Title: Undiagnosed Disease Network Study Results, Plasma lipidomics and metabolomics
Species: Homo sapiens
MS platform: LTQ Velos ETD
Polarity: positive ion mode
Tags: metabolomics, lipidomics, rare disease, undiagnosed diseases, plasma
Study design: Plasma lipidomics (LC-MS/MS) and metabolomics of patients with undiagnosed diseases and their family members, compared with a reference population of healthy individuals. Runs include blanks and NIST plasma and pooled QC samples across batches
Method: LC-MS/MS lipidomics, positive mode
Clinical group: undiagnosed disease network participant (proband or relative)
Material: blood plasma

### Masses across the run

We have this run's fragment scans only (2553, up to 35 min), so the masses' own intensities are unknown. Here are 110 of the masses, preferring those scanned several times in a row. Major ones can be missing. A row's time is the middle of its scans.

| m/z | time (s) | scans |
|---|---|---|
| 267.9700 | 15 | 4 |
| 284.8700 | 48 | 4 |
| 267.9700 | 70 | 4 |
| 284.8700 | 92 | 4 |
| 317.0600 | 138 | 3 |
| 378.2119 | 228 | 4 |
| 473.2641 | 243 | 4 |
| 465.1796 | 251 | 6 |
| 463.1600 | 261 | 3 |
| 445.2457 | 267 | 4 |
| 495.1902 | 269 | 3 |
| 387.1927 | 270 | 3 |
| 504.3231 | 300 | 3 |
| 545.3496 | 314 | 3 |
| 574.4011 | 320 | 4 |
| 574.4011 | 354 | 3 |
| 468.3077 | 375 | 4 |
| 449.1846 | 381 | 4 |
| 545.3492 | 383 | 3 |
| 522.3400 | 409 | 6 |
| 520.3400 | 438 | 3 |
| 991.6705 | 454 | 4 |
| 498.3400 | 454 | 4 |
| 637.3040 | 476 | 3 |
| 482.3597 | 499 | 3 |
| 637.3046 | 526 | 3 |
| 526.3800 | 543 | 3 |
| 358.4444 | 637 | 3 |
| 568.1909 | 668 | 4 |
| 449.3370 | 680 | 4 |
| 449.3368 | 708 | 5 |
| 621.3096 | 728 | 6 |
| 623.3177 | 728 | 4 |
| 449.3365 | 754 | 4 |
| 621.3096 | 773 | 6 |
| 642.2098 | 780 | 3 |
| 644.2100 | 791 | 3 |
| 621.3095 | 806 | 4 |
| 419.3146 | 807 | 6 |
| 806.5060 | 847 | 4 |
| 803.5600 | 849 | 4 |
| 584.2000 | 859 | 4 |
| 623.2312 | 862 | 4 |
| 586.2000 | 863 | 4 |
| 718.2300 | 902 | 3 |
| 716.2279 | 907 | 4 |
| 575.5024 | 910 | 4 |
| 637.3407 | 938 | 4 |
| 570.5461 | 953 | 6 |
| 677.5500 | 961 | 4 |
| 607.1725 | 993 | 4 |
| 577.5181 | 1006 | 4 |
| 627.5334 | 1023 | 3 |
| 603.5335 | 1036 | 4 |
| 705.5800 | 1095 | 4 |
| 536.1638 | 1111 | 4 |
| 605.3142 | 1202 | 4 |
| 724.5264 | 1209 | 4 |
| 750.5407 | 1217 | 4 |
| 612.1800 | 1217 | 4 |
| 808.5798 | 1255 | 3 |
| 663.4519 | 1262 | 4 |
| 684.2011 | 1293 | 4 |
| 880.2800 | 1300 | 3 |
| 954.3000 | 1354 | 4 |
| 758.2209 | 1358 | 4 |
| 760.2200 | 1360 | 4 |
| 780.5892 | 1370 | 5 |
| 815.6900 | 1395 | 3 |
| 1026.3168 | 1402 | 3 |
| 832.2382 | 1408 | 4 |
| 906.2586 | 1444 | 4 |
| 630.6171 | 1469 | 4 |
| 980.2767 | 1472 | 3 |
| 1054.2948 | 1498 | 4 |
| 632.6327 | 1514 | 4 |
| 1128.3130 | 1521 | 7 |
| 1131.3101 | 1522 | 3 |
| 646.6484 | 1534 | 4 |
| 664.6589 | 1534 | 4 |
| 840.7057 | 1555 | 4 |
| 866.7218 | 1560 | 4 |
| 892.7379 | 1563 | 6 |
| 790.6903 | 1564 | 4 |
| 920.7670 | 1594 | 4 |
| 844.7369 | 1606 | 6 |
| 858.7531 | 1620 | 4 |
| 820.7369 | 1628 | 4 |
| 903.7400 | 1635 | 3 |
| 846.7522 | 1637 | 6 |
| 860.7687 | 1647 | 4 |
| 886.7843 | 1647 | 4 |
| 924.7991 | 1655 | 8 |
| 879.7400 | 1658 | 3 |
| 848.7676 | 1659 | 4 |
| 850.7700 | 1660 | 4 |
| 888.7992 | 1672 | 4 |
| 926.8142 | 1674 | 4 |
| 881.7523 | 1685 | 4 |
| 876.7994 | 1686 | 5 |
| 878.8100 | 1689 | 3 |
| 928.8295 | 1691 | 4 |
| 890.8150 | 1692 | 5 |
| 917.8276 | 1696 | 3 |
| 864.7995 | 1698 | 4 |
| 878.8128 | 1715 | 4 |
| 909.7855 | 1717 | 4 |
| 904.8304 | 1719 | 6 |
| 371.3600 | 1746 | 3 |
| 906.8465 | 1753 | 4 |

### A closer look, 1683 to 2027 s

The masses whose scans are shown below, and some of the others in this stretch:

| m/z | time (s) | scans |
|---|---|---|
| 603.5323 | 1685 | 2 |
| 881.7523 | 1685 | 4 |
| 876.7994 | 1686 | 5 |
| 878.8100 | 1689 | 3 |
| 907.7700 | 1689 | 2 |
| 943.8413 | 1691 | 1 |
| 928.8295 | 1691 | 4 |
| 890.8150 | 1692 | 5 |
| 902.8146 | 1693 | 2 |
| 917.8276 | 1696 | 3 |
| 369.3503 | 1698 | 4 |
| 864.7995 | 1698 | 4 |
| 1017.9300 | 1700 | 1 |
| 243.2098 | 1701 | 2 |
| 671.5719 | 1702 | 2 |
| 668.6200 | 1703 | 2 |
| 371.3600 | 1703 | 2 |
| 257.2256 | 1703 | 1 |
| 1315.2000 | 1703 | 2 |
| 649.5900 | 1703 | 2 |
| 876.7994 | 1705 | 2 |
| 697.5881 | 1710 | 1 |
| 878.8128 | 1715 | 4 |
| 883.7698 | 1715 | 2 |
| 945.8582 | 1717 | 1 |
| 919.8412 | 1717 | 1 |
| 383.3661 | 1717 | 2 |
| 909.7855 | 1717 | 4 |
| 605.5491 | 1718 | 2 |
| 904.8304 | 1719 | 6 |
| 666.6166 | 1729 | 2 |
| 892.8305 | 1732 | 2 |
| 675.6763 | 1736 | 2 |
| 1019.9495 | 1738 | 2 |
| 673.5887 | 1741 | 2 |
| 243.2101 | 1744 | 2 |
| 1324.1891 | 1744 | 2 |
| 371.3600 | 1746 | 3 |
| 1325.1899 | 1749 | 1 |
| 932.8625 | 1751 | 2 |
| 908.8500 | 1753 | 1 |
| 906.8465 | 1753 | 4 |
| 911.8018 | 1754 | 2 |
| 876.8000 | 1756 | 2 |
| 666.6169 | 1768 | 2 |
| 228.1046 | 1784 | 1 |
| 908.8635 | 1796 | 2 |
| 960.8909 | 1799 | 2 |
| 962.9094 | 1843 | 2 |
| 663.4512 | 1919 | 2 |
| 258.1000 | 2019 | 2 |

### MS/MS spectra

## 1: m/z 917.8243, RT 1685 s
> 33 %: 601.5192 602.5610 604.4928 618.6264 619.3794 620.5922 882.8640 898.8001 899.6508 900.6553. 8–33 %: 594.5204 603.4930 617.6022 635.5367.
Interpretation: Tentative composition C57H109N2O6+. This scan alone may not settle the call.

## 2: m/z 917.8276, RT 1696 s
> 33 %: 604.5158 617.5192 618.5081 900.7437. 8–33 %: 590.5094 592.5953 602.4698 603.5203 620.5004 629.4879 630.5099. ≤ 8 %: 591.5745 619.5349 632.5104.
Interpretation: Tentative composition C57H109N2O6+. This ion alone may not settle the call.
Annotated peaks:
  592.5953 C43H76+•
  603.5203 C38H69NO4+•
  604.5158 C37H68N2O4+•
  618.5081 C38H68NO5+
  620.5004 C38H68O6+•

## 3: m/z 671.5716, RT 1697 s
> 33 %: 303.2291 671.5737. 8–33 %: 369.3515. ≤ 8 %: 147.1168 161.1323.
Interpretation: A weak lead: CE 18:2, C45H76O2, [M+Na]+.
Annotated peaks:
  147.1168 C11H15+
  161.1323 C12H17+
  303.2291 C18H32NaO2+
  369.3515 C27H45+
  671.5737 C45H76NaO2+ (precursor)

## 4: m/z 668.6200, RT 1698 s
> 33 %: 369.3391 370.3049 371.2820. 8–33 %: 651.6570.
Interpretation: Tentative composition C41H82NO5+. This scan alone may not settle the call.

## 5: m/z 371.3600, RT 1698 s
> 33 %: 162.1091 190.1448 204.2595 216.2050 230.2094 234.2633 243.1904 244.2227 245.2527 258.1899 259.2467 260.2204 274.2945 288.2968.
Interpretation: Formula: undetermined. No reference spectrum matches.

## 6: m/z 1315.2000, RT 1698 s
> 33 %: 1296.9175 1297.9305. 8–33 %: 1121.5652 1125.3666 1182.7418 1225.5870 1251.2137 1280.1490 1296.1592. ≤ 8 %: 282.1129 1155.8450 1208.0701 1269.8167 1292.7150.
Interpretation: The ion is C90H156NO4+. This ion alone may not settle the call. Much of the strong signal is not assigned to this ion.

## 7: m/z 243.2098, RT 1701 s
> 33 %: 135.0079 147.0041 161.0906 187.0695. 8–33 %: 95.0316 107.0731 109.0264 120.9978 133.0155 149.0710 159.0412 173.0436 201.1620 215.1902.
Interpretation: The ion is C18H27+. This scan alone may not settle the call. Much of the strong signal is not assigned to this ion.

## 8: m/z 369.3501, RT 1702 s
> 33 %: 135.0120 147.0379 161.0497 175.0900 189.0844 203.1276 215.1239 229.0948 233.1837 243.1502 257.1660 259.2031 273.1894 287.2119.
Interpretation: The ion is C27H45+. This scan alone may not settle the call. Much of the strong signal is not assigned to this ion.

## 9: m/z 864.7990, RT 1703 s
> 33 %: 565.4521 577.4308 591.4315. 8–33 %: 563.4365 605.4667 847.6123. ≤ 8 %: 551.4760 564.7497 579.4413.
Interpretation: Tentative composition C54H106NO6+. Much of the strong signal is not assigned to this ion.

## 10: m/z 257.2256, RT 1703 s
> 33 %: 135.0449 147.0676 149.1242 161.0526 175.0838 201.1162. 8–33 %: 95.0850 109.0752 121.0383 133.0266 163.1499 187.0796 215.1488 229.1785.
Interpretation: The ion is C19H29+. This scan alone may not settle the call. Much of the strong signal is not assigned to this ion.

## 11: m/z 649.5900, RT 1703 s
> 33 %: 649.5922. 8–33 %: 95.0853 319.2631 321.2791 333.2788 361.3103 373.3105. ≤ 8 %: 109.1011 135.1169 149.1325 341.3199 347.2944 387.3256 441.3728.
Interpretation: Elutes with scan 3, and together they fit one molecule, C45H76O2, as [M+Na]+ there and [M+H]+ here. The ion is then C45H77O2+.
Annotated peaks:
  95.0853 C7H11+
  109.1011 C8H13+
  135.1169 C10H15+
  149.1325 C11H17+
  319.2631 C21H35O2+
  321.2791 C21H37O2+
  333.2788 C22H37O2+
  341.3199 C25H41+
  347.2944 C23H39O2+
  361.3103 C24H41O2+
  373.3105 C25H41O2+
  387.3256 C26H43O2+
  441.3728 C30H49O2+
  649.5922 C45H77O2+ (precursor)

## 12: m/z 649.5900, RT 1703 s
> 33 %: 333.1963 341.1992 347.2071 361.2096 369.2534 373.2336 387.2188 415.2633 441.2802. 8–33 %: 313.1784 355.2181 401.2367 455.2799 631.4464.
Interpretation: Elutes with scan 3, and together they fit one molecule, C45H76O2, as [M+Na]+ there and [M+H]+ here. So this ion is probably C45H77O2+.

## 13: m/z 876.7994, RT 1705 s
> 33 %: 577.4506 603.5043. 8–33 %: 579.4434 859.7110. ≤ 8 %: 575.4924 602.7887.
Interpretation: Tentative composition C55H106NO6+. This scan alone may not settle the call. Much of the strong signal is not assigned to this ion.

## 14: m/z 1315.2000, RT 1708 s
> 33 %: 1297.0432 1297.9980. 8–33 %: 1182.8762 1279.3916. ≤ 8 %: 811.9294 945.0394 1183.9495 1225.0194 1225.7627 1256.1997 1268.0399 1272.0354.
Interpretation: The ion is C90H156NO4+. This ion alone may not settle the call. Much of the strong signal is not assigned to this ion.

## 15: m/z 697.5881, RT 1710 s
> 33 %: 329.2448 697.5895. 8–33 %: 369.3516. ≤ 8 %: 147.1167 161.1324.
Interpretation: C47H78NaO2+; most likely C47H78O2 as [M+Na]+. No structure assigned. Likely class: Steroids and steroid derivatives.
Annotated peaks:
  329.2448 C20H34NaO2+
  369.3516 C27H45+
  697.5895 C47H78NaO2+ (precursor)

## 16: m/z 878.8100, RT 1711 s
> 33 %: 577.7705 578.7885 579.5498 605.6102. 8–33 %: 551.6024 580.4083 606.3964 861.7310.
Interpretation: Tentative composition C55H106NO6+. The selected precursor is its M+2 isotope peak.

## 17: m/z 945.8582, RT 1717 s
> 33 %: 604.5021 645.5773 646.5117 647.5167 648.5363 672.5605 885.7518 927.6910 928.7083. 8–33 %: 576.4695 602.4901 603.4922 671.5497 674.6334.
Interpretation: Tentative composition C59H113N2O6+. This ion alone may not settle the call.

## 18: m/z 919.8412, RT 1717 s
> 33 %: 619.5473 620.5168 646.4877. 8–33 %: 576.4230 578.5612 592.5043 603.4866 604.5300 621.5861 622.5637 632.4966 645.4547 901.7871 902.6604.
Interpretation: Tentative composition C57H111N2O6+. This ion alone may not settle the call.

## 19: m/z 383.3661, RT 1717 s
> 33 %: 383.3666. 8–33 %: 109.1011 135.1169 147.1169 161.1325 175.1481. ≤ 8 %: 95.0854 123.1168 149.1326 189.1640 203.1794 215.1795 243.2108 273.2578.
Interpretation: The ion is C28H47+. Likely class: Steroids and steroid derivatives.
Annotated peaks:
  95.0854 C7H11+
  109.1011 C8H13+
  123.1168 C9H15+
  135.1169 C10H15+
  147.1169 C11H15+
  149.1326 C11H17+
  161.1325 C12H17+
  175.1481 C13H19+
  189.1640 C14H21+ (C14H26 lost)
  203.1794 C15H23+ (C13H24 lost)
  215.1795 C16H23+ (C12H24 lost)
  243.2108 C18H27+ (C10H20 lost)
  273.2578 C20H33+ (C8H14 lost)
  383.3666 C28H47+ (precursor)

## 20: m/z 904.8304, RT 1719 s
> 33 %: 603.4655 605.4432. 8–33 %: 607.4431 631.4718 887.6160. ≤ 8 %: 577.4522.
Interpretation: Tentative composition C57H110NO6+. Much of the strong signal is not assigned to this ion.

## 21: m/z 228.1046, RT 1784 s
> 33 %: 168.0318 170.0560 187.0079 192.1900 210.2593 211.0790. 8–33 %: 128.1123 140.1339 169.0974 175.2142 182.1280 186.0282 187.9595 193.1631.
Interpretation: Precursor loses NH3 to 211.0790. Formula: undetermined. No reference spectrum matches.

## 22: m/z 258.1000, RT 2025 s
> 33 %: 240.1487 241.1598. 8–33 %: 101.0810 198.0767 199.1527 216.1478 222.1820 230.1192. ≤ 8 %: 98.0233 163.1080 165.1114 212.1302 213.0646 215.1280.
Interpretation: Fragments with one fitting formula: 98.0233 C4H4NO2+. Formula: undetermined. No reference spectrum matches.

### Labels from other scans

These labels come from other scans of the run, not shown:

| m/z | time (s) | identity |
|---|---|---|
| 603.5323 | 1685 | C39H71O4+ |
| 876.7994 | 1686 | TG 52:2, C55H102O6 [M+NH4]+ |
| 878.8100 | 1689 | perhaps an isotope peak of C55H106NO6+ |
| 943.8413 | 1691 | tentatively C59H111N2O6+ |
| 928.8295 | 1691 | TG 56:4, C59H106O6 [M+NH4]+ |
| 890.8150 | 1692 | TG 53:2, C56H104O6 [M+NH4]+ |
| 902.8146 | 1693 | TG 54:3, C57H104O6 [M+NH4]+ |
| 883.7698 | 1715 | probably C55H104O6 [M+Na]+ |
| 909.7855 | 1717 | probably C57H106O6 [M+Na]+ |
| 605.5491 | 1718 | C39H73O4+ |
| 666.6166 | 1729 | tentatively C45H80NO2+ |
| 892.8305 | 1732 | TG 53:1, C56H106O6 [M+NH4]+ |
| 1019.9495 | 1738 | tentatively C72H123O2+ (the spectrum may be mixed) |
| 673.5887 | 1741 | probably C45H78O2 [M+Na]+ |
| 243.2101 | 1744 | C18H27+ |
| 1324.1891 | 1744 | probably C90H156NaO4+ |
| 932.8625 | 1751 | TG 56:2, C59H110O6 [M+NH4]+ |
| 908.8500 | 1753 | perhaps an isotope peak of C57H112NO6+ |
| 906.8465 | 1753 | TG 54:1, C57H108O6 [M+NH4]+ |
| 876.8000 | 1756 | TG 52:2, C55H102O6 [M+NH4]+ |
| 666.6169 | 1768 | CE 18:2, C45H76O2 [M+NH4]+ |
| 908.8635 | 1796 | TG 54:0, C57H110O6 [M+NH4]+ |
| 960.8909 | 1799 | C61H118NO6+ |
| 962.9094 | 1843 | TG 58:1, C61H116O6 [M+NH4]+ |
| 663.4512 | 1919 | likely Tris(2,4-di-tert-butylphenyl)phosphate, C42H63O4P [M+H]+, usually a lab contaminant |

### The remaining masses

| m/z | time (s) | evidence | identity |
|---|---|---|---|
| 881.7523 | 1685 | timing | probably [M+Na]+ of the molecule that gives 876.7994 (TG 52:2) |
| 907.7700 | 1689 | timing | probably [M+Na]+ of the molecule that gives 902.8146 (TG 54:3) |
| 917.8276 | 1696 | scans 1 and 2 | tentatively C57H109N2O6+ |
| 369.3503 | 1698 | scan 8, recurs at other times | probably C27H45+ (the spectrum may be mixed) (perhaps background, or a peak's tail) |
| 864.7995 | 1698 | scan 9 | tentatively C54H106NO6+ (the spectrum may be mixed) |
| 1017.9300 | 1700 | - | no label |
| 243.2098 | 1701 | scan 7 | probably C18H27+ (the spectrum may be mixed) |
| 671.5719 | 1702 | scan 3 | tentatively CE 18:2, C45H76O2 [M+Na]+ |
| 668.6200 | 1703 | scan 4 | tentatively C41H82NO5+ |
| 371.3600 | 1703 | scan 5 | no label |
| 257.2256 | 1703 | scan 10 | probably C19H29+ (the spectrum may be mixed) |
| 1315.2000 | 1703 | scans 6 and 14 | probably C90H156NO4+ (the spectrum may be mixed) |
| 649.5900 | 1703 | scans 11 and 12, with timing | probably [M+H]+ of the molecule that gives 671.5719 (tentatively CE 18:2) |
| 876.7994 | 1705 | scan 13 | tentatively C55H106NO6+ (the spectrum may be mixed) |
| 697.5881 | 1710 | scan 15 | probably C47H78O2 [M+Na]+ |
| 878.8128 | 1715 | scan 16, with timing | probably [M+NH4]+ of the molecule that gives 883.7698 (C55H104O6) |
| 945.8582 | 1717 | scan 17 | tentatively C59H113N2O6+ |
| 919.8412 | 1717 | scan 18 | tentatively C57H111N2O6+ |
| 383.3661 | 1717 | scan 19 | C28H47+ |
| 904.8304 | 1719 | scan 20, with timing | probably [M+NH4]+ of the molecule that gives 909.7855 (C57H106O6) |
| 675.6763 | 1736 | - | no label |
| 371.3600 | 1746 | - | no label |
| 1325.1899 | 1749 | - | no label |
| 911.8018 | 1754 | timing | probably [M+Na]+ of the molecule that gives 906.8465 (TG 54:1) |
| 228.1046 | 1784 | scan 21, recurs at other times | no label (perhaps background, or a peak's tail) |
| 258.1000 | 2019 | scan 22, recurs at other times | no label (perhaps background, or a peak's tail) |

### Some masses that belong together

- At 1686 s, 2 masses probably come from one molecule, TG 52:2 (C55H102O6): 876.7994 [M+NH4]+ and 881.7523 [M+Na]+.
- At 1693 s, 2 masses probably come from one molecule, TG 54:3 (C57H104O6): 902.8146 [M+NH4]+ and 907.7700 [M+Na]+.
- At 1702 s, 2 masses probably come from one molecule, tentatively CE 18:2 (C45H76O2): 671.5719 [M+Na]+ and 649.5900 [M+H]+.
- At 1715 s, 2 masses probably come from one molecule, C55H104O6: 883.7698 [M+Na]+ and 878.8128 [M+NH4]+.
- At 1717 s, 2 masses probably come from one molecule, C57H106O6: 909.7855 [M+Na]+ and 904.8304 [M+NH4]+.
- At 1753 s, 2 masses probably come from one molecule, TG 54:1 (C57H108O6): 906.8465 [M+NH4]+ and 911.8018 [M+Na]+.